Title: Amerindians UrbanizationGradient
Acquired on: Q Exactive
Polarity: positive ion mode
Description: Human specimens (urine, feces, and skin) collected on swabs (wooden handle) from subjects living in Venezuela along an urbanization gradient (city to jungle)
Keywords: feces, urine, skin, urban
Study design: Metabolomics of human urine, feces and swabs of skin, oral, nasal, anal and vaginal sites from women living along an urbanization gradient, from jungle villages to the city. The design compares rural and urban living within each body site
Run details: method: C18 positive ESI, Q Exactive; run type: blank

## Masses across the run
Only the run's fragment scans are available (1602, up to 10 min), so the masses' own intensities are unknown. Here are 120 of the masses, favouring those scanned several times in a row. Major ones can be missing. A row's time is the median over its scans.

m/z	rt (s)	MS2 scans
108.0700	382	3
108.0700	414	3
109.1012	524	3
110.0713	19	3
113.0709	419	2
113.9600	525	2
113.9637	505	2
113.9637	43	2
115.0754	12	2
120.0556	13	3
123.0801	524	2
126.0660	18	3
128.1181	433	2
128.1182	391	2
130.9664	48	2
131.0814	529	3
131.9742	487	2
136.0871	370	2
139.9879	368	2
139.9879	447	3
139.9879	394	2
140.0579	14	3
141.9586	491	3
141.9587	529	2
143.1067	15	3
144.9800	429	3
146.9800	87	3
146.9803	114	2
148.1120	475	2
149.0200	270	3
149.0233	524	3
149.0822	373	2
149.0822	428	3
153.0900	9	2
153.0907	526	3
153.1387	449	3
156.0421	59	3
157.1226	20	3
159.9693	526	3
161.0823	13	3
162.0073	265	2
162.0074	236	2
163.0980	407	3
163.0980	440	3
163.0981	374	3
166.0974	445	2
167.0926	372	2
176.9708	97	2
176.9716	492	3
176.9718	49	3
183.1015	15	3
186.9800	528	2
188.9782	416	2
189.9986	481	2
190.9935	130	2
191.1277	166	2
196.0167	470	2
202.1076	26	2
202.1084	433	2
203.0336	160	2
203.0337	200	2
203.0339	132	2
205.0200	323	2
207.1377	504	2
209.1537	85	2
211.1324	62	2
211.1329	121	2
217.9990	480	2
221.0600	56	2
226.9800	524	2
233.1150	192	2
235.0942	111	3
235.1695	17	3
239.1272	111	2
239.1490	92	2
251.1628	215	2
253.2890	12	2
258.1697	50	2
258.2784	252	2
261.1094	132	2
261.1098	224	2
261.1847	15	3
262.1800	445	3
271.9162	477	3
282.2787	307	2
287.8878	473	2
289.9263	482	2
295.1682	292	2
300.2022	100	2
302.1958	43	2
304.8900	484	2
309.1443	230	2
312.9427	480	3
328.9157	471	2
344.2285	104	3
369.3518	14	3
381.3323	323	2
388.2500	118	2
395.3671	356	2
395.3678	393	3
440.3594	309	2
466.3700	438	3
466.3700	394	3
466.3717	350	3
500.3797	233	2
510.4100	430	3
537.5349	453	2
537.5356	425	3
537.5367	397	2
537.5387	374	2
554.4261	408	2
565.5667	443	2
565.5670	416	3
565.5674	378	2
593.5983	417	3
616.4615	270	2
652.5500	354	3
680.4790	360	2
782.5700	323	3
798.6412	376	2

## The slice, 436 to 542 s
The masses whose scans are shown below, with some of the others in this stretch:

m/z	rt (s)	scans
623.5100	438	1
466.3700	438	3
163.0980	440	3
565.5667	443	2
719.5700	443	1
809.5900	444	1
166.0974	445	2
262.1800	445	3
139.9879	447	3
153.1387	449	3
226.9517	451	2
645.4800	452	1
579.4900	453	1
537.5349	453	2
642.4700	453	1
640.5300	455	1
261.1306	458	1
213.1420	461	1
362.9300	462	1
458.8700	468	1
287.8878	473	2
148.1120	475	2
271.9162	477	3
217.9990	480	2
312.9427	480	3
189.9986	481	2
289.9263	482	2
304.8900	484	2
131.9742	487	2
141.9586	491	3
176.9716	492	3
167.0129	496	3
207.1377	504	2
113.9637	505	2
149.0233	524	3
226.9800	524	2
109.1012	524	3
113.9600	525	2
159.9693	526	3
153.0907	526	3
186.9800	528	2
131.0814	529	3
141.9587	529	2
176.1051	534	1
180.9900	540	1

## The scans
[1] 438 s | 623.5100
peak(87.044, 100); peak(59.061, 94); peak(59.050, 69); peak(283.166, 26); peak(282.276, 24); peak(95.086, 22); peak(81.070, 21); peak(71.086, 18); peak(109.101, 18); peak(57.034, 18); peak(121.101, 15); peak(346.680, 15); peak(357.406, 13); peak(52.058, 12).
Small ions: 121.101 C9H13+, 109.101 C8H13+, 95.086 C7H11+, 87.044 C4H7O2+, 81.070 C6H9+, 71.086 C5H11+, 59.061 C2H7N2+, 59.050 C3H7O+, 57.034 C3H5O+. No confident formula. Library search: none.

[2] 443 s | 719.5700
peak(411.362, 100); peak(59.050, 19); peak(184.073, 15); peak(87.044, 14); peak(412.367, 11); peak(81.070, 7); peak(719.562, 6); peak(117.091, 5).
Likely formula C39H79N2O7P ([M+H]+, ion C39H80N2O7P+). This scan alone may not settle the call.
Peak formulas, by exact mass:
184.073 C5H15NO4P+
117.091 C6H13O2+
87.044 C4H7O2+
81.070 C6H9+
59.050 C3H7O+

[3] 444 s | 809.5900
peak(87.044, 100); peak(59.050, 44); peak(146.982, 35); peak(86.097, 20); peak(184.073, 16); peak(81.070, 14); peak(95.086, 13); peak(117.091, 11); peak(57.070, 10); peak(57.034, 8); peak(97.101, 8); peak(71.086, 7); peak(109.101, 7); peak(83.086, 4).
Small ions: 109.101 C8H13+, 97.101 C7H13+, 95.086 C7H11+, 87.044 C4H7O2+, 86.097 C5H12N+, 81.070 C6H9+, 71.086 C5H11+, 59.050 C3H7O+, 57.070 C4H9+, 57.034 C3H5O+. No confident formula. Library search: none.

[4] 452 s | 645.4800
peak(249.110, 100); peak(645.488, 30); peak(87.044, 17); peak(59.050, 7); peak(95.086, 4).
Small ions: 87.044 C4H7O2+, 59.050 C3H7O+. No confident formula. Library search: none.

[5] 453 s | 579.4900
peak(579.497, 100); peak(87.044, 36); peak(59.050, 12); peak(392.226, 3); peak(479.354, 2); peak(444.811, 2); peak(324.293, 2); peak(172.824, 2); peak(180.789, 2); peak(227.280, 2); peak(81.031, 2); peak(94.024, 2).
Small ions: 87.044 C4H7O2+, 59.050 C3H7O+. Ranked ion formulas (unconfirmed): C38H63N2O2+, score 0.15. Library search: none.

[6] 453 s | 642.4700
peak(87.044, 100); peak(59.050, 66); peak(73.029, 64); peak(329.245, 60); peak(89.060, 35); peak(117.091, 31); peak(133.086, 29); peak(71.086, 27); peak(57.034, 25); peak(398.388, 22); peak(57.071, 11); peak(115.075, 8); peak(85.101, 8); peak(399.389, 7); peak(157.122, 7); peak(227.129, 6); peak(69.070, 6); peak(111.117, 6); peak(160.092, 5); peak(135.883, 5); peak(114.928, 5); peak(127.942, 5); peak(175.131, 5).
Small ions: 111.117 C8H15+, 89.060 C4H9O2+, 87.044 C4H7O2+, 85.101 C6H13+, 73.029 C3H5O2+, 71.086 C5H11+, 69.070 C5H9+, 59.050 C3H7O+, 57.071 C4H9+, 57.034 C3H5O+. Possible markers: 89.060 (polyethylene glycol unit). No confident formula. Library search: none.

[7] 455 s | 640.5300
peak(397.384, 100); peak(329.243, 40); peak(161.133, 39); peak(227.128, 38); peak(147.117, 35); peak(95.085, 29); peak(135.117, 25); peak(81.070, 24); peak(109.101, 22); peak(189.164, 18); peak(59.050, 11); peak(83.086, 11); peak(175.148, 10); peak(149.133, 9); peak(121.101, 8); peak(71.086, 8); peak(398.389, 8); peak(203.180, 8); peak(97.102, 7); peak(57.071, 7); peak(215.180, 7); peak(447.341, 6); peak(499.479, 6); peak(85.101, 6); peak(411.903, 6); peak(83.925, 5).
Likely formula C41H66O4 ([M+NH4]+, ion C41H70NO4+).
Peak formulas, by exact mass:
397.384 C29H49+
227.128 C12H19O4+
215.180 C16H23+
203.180 C15H23+
189.164 C14H21+
175.148 C13H19+
161.133 C12H17+
149.133 C11H17+
147.117 C11H15+
135.117 C10H15+
121.101 C9H13+
109.101 C8H13+
97.102 C7H13+
95.085 C7H11+
85.101 C6H13+
83.086 C6H11+
81.070 C6H9+
71.086 C5H11+
59.050 C3H7O+
57.071 C4H9+

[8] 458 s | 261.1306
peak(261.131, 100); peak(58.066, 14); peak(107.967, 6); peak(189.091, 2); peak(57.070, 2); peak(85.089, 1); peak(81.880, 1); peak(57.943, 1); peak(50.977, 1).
Small ions: 58.066 C3H8N+, 57.070 C4H9+. No confident formula. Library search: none.

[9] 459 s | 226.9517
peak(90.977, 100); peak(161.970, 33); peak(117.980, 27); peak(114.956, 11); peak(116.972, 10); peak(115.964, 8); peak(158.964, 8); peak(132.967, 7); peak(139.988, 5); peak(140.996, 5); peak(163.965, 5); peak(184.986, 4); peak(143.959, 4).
Reads as salt cluster ion.

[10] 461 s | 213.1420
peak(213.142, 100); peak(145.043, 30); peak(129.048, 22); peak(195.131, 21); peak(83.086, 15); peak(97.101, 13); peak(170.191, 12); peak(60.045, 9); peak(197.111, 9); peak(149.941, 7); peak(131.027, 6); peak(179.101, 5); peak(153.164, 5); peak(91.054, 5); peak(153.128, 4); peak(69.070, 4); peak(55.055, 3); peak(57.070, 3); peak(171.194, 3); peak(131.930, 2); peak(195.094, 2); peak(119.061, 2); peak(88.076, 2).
Mass differences fit H2O to 195.131. Small ions: 153.164 C11H21+, 97.101 C7H13+, 83.086 C6H11+, 69.070 C5H9+, 57.070 C4H9+, 55.055 C4H7+. No confident formula. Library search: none.

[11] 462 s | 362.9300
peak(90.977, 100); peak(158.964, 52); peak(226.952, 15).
Reads as salt cluster ion.

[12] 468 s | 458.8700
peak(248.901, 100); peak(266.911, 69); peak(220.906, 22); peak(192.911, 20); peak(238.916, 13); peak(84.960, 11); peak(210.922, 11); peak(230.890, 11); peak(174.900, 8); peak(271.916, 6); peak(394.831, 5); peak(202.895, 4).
Reads as inorganic or metal-containing ion.

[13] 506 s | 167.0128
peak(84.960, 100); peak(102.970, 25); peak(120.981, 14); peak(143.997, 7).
Reads as inorganic or metal-containing ion.

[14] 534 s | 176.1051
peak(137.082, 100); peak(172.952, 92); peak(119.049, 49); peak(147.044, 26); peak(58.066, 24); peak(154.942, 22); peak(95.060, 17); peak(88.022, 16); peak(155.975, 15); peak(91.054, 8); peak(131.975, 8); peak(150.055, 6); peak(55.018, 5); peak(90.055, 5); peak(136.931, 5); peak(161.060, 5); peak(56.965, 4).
Ion formula probably C9H15NNaO+. This ion alone may not settle the call. Some main peaks are unassigned, so the spectrum may be mixed.

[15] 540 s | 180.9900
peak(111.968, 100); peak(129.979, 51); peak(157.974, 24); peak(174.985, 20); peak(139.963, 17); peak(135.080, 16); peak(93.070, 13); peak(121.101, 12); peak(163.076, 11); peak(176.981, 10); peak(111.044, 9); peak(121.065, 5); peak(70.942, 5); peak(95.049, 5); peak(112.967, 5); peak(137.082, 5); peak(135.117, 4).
Reads as calcium adduct ion (CaC3H6N2O3Na+).

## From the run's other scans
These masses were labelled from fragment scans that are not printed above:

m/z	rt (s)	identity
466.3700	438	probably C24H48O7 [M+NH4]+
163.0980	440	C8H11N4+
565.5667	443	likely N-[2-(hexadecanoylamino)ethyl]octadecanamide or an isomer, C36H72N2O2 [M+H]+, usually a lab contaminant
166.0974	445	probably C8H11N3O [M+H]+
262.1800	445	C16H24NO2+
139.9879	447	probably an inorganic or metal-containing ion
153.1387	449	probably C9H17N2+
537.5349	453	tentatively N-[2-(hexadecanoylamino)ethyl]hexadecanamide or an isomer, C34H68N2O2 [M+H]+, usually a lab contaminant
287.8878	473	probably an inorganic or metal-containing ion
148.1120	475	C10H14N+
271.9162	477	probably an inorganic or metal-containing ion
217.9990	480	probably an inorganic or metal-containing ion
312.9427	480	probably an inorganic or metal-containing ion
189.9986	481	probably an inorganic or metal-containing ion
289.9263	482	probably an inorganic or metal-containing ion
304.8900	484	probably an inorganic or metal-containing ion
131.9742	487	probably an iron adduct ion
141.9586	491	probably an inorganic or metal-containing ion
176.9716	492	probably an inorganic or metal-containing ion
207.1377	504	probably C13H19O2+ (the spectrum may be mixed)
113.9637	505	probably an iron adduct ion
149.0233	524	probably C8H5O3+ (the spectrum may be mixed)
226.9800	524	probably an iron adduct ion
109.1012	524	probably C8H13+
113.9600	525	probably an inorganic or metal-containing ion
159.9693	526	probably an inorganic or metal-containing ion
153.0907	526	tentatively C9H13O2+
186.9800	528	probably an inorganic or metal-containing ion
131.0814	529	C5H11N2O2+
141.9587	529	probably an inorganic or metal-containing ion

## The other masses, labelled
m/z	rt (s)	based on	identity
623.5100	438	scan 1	unknown
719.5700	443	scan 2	probably C39H79N2O7P [M+H]+
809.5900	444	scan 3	unknown
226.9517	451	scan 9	probably a salt cluster ion
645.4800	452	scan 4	unknown
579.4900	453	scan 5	unknown
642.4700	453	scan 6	unknown
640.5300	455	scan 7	probably C41H66O4 [M+NH4]+
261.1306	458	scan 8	unknown
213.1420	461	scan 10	unknown
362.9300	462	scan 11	probably a salt cluster ion
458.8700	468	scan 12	probably an inorganic or metal-containing ion
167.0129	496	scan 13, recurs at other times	probably an inorganic or metal-containing ion (perhaps background, or a peak's tail)
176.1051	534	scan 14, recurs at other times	tentatively C9H15NNaO+ (the spectrum may be mixed) (perhaps background, or a peak's tail)
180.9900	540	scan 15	probably a calcium adduct ion